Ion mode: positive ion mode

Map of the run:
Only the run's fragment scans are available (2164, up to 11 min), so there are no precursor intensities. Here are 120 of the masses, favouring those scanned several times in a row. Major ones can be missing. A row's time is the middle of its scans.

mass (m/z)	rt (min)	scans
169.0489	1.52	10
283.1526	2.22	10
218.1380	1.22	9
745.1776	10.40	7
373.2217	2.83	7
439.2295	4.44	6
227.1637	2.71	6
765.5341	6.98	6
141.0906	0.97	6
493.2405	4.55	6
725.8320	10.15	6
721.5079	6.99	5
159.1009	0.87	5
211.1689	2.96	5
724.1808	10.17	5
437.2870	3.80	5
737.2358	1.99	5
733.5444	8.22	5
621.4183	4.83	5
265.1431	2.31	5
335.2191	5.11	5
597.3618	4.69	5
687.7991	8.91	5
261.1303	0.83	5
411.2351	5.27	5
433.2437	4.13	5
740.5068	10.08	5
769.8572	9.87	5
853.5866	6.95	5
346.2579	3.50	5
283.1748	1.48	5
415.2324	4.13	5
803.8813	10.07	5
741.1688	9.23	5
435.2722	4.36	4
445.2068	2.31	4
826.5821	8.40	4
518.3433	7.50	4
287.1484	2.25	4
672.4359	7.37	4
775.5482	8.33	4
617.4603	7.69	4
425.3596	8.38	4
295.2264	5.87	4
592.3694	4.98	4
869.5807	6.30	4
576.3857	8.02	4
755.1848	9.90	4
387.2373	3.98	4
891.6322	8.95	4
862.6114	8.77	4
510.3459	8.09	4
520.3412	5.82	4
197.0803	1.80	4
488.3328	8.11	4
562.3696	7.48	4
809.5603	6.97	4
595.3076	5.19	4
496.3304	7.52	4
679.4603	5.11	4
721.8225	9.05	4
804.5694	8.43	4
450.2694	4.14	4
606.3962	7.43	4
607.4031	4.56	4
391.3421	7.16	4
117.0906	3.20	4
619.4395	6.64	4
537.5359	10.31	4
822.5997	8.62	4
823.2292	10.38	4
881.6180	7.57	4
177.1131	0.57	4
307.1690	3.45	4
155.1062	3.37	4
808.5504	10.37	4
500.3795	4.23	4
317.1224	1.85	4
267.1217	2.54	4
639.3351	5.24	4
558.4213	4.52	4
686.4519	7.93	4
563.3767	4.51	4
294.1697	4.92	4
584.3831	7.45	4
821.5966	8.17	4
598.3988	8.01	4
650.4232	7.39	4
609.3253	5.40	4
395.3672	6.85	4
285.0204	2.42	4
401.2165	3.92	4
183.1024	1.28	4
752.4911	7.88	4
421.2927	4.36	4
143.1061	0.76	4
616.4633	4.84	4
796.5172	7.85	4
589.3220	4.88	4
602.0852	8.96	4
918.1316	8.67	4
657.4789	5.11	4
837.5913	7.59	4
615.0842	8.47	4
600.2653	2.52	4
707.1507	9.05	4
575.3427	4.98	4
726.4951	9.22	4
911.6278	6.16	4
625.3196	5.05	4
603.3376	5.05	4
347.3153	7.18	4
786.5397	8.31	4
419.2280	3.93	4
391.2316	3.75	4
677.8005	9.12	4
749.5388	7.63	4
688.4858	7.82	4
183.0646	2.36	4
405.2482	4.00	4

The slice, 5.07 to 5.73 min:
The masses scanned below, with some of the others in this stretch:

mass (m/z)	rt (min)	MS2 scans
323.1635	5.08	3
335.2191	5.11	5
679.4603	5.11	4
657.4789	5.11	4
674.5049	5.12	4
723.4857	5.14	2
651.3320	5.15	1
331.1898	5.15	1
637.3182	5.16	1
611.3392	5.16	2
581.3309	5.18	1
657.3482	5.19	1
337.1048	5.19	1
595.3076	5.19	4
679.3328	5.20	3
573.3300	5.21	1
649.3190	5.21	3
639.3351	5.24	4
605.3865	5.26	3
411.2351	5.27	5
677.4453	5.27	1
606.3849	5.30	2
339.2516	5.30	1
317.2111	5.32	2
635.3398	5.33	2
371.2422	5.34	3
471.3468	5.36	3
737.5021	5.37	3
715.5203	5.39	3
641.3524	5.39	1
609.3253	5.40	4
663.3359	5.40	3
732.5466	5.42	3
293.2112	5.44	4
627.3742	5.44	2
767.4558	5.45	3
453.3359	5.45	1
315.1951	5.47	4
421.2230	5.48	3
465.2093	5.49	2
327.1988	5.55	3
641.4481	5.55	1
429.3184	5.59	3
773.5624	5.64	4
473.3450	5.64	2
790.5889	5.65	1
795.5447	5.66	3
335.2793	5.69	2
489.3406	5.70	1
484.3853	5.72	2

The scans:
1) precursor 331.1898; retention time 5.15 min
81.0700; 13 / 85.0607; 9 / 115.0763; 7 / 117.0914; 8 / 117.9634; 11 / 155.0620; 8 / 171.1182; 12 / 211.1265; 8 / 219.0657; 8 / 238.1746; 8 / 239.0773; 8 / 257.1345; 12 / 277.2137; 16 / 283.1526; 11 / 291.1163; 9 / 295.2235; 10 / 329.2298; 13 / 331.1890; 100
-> Ion formula probably C20H27O4+. This scan alone may not settle the call.

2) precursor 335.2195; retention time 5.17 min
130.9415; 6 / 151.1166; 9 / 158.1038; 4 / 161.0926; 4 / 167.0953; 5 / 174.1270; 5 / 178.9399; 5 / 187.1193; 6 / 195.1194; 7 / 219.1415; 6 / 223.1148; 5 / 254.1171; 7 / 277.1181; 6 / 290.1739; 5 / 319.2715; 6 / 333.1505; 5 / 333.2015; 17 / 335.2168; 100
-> Ion formula probably C18H32NaO4+. This scan alone may not settle the call.

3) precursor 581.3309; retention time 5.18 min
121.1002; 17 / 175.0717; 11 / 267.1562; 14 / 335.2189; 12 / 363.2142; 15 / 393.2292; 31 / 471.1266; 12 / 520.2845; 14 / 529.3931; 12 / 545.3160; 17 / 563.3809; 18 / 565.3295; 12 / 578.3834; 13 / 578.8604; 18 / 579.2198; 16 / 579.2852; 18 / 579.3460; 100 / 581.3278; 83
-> Low-mass fragments fit 121.1002 C9H13+.

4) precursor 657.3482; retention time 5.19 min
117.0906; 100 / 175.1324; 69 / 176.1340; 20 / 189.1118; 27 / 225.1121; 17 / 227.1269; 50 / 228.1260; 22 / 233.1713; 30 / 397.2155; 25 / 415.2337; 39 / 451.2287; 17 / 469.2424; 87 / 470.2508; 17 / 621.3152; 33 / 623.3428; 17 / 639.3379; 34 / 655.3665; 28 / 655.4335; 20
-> Ion formula probably C33H53O13+.

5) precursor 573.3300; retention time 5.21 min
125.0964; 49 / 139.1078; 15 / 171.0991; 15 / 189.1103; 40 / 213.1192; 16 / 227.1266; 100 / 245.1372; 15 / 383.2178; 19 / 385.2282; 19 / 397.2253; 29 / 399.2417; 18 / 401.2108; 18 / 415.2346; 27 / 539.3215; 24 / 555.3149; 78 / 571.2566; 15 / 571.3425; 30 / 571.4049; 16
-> Ion formula probably C30H45N4O7+. This scan alone may not settle the call.
Peak assignments:
125.0964 C8H13O+
213.1192 C5H17N4O5+
227.1266 C12H19O4+
245.1372 C12H21O5+
383.2178 C19H31N2O6+ (C11H14N2O lost)
397.2253 C27H29N2O+
399.2417 C27H31N2O+
401.2108 C27H29O3+
415.2346 C24H33NO5+•
555.3149 C30H43N4O6+ (H2O lost)

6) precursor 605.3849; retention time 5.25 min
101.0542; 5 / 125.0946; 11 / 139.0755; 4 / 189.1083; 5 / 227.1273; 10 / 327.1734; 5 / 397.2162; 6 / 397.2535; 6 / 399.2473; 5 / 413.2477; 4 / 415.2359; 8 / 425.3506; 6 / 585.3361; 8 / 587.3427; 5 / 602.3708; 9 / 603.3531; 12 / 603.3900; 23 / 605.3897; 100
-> Low-mass fragments fit 139.0755 C8H11O2+.

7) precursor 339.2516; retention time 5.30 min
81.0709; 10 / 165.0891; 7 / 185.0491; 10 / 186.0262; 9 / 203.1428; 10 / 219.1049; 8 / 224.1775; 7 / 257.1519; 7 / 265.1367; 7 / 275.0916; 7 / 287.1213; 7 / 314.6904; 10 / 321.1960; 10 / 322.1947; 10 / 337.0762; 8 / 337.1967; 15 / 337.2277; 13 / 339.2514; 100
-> Ion formula probably C20H35O4+. This scan alone may not settle the call.

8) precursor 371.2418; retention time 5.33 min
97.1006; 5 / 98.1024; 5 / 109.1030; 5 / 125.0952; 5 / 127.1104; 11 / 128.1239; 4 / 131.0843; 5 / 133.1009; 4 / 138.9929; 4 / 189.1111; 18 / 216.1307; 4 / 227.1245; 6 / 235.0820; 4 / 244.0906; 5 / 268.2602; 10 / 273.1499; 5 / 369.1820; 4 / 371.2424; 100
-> Ion formula probably C20H35O6+. This scan alone may not settle the call.

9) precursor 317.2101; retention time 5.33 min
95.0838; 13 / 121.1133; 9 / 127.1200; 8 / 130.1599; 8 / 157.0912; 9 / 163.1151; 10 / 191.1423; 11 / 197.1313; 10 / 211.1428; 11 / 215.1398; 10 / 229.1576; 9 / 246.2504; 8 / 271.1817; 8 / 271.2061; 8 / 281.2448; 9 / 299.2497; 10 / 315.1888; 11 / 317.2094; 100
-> Ion formula C20H29O3+; adduct and structure open. This scan alone may not settle the call.

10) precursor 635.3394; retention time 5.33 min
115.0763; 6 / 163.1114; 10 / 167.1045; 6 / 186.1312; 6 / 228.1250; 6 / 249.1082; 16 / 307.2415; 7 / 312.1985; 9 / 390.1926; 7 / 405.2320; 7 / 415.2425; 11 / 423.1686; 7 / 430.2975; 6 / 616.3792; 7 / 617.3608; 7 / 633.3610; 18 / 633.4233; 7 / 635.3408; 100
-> Low-mass fragments fit 163.1114 C11H15O+.

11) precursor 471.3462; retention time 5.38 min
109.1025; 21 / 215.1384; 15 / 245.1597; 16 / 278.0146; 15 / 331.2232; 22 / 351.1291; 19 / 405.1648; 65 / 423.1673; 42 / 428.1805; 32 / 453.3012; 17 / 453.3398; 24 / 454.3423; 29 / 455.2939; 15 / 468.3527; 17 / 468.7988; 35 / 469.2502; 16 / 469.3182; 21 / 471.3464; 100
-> Ion formula probably C30H47O4+. Some main peaks are unassigned, so the spectrum may be mixed.

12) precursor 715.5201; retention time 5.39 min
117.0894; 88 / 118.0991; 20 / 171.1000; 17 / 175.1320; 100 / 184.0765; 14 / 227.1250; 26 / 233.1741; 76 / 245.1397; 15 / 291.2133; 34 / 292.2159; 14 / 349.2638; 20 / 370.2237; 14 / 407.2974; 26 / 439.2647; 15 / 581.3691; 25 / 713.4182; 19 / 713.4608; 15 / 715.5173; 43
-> Ion formula C36H75O13+; adduct and structure open. This scan alone may not settle the call.

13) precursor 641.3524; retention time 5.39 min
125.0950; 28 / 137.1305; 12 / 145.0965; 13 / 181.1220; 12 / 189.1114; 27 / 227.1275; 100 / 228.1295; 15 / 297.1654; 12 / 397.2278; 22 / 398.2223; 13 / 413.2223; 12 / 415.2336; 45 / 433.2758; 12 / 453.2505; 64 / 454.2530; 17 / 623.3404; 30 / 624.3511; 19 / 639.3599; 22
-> Ion formula probably C33H53O12+. This ion alone may not settle the call.

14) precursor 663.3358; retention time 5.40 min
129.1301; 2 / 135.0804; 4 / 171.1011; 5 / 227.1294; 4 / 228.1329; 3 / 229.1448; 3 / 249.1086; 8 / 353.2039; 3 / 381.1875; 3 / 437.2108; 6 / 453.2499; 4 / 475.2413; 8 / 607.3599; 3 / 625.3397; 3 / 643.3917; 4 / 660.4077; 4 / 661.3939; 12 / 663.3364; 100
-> Ion formula probably C33H52NaO12+. This scan alone may not settle the call.

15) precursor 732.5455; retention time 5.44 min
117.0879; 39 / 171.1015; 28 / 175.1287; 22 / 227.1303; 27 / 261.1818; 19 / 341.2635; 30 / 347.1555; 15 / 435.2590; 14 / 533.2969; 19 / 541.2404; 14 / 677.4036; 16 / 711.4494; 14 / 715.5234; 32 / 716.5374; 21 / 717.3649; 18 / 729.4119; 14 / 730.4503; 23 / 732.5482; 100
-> Ion formula probably C36H78NO13+. This scan alone may not settle the call.

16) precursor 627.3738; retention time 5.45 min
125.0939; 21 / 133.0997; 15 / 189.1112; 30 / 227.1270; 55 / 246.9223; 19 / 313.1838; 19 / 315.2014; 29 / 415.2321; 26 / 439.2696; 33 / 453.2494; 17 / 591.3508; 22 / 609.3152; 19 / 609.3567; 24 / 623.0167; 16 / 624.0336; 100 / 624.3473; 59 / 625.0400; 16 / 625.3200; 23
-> Ion formula probably C33H55O11+.

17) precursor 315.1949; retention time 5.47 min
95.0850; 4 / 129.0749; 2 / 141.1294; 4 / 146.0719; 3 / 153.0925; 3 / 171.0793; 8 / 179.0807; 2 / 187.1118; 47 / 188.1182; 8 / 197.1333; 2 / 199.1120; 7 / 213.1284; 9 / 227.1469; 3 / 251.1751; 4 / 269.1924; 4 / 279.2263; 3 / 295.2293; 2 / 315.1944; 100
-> [M+H]+ of C20H26O3; probably CC(C)c1ccc2c(c1)C(=O)CC1C(C)(C(=O)O)CCCC21C or a near isomer. Class: Prenol lipids.
Peak assignments:
95.0850 C7H11+
171.0793 C12H11O+ (C8H16O2 lost)
187.1118 C13H15O+ (C7H12O2 lost)
188.1182 C13H16O+•
199.1120 C14H15O+ (C6H12O2 lost)
315.1944 C20H27O3+ precursor
Ranked candidates for C20H26O3 [M+H]+:
CC(C)c1ccc2c(c1)C(=O)CC1C(C)(C(=O)O)CCCC21C (0.43)
CC(C)c1ccc2c(c1)C(=O)C(O)C1C(C)(C=O)CCCC21C (0.07)
12-Oxograndiflorenic acid, C=C1CC23CCC4C(C)(C(=O)O)CCCC4(C)C2=CC(=O)C1C3 (0.04)
not listed (0.46)

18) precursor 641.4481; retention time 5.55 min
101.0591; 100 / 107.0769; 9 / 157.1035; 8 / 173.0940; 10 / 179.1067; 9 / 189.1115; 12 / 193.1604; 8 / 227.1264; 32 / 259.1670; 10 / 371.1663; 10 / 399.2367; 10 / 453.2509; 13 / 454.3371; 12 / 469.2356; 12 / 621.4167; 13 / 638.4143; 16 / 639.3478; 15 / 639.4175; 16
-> Ion formula probably C32H65O12+. This scan alone may not settle the call.
Peak assignments:
101.0591 C5H9O2+
179.1067 C11H15O2+
189.1115 C9H17O4+
227.1264 C12H19O4+

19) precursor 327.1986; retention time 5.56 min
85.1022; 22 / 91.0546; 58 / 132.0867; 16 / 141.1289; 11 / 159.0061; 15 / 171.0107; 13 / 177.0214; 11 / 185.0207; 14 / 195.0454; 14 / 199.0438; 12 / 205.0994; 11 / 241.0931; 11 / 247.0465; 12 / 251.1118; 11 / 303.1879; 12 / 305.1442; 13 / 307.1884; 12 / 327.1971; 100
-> Ion formula probably C18H31O3S+.

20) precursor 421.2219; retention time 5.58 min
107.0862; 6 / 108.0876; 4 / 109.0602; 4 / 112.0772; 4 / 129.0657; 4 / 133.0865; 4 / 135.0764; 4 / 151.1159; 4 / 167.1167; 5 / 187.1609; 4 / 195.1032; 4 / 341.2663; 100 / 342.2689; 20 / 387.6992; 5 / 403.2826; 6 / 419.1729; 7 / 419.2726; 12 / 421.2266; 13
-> C18H38NaO7S+; most likely C18H38O7S as [M+Na]+. No structure assigned. Class: Organic sulfuric acids and derivatives. This scan alone may not settle the call.
Peak assignments:
133.0865 C6H13O3+
341.2663 C18H38NaO4+ (SO3 lost)
421.2266 C18H38NaO7S+ precursor
Ranked candidates for C18H38O7S [M+Na]+:
2-[2-(2-dodecoxyethoxy)ethoxy]ethyl hydrogen sulfate, CCCCCCCCCCCCOCCOCCOCCOS(=O)(=O)O (0.45)
not listed (0.55)

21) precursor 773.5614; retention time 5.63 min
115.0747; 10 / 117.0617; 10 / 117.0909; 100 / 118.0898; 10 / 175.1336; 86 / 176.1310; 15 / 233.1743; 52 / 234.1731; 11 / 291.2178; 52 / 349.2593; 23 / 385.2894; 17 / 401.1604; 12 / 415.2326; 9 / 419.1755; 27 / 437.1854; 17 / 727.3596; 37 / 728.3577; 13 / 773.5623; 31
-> Ion formula probably C39H81O14+. This scan alone may not settle the call.

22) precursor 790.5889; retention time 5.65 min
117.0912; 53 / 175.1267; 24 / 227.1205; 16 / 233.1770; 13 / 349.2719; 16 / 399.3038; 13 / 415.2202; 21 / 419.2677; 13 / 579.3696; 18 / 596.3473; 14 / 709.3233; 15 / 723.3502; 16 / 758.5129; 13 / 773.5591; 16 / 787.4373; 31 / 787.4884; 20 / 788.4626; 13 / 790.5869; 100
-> Ion formula probably C39H84NO14+. This ion alone may not settle the call.

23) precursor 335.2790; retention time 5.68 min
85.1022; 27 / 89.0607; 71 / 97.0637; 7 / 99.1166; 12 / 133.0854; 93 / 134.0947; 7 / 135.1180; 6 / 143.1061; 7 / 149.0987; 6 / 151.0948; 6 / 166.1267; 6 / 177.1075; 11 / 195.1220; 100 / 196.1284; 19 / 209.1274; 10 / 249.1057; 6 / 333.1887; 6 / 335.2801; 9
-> C18H39O5+; most likely C18H38O5 as [M+H]+. No structure assigned. This scan alone may not settle the call.
Peak assignments:
97.0637 C6H9O+
99.1166 C7H15+
143.1061 C8H15O2+
195.1220 C8H19O5+ (C10H20 lost)
335.2801 C18H39O5+ precursor
Ranked candidates for C18H38O5 [M+H]+:
2-[2-[2-(2-decoxyethoxy)ethoxy]ethoxy]ethanol, CCCCCCCCCCOCCOCCOCCOCCO (0.31)
not listed (0.69)

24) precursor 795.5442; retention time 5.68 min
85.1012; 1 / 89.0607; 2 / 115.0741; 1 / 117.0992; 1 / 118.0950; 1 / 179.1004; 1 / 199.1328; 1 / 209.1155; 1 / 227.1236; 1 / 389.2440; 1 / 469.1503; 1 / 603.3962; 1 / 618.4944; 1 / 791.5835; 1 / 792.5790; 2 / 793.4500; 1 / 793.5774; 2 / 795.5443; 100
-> Ion formula C39H80NaO14+; adduct and structure open. This ion alone may not settle the call.

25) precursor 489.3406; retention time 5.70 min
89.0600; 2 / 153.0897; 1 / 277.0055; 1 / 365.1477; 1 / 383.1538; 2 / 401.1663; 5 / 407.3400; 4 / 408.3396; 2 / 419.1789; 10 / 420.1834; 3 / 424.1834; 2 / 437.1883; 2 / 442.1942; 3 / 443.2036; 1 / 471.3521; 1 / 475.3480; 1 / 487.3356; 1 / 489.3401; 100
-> Ion formula probably C24H50NaO8+. This ion alone may not settle the call.

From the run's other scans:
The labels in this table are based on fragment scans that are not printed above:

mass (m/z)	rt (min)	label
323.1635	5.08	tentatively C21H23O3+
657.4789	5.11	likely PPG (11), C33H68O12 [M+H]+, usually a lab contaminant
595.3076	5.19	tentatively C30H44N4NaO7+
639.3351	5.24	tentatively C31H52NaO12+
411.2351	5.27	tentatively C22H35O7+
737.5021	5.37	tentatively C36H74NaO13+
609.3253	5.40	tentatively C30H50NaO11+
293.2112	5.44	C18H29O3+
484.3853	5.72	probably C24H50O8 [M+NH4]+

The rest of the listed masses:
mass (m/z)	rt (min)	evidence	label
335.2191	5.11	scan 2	tentatively C18H32NaO4+
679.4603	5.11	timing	probably [M+Na]+ of the molecule that gives 657.4789 (likely PPG (11)), usually a lab contaminant
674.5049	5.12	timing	probably [M+NH4]+ of the molecule that gives 657.4789 (likely PPG (11)), usually a lab contaminant
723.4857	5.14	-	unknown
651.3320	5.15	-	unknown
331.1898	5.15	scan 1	tentatively C20H27O4+
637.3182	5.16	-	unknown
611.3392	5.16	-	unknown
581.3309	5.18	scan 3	unknown
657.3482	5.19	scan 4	tentatively C33H53O13+
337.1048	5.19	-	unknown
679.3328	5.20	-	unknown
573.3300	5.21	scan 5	tentatively C30H45N4O7+
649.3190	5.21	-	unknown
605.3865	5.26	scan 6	unknown
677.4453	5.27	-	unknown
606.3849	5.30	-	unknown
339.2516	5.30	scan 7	tentatively C20H35O4+
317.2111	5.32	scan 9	probably C20H29O3+
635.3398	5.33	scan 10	unknown
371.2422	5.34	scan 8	tentatively C20H35O6+
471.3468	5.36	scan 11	tentatively C30H47O4+ (the spectrum may be mixed)
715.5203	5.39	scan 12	probably C36H75O13+
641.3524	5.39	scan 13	tentatively C33H53O12+
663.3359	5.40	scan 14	tentatively C33H52NaO12+
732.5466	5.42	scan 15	tentatively C36H78NO13+
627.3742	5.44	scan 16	tentatively C33H55O11+
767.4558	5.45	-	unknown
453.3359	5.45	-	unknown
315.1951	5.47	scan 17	likely CC(C)c1ccc2c(c1)C(=O)CC1C(C)(C(=O)O)CCCC21C or an isomer, C20H26O3 [M+H]+
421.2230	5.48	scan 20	probably C18H38O7S [M+Na]+
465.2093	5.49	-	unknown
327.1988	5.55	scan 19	tentatively C18H31O3S+
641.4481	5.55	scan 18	tentatively C32H65O12+
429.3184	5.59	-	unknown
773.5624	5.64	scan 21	tentatively C39H81O14+
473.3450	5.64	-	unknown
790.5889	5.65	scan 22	tentatively C39H84NO14+
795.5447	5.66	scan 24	probably C39H80NaO14+
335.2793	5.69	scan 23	probably C18H38O5 [M+H]+
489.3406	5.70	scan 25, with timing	probably [M+Na]+ of the molecule that gives 484.3853 (C24H50O8)

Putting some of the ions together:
- At 5.11 min, 3 masses probably come from one molecule, likely PPG (11) (C33H68O12), usually a lab contaminant: 657.4789 [M+H]+, 679.4603 [M+Na]+ and 674.5049 [M+NH4]+.
- At 5.72 min, 2 masses probably come from one molecule, C24H50O8: 484.3853 [M+NH4]+ and 489.3406 [M+Na]+.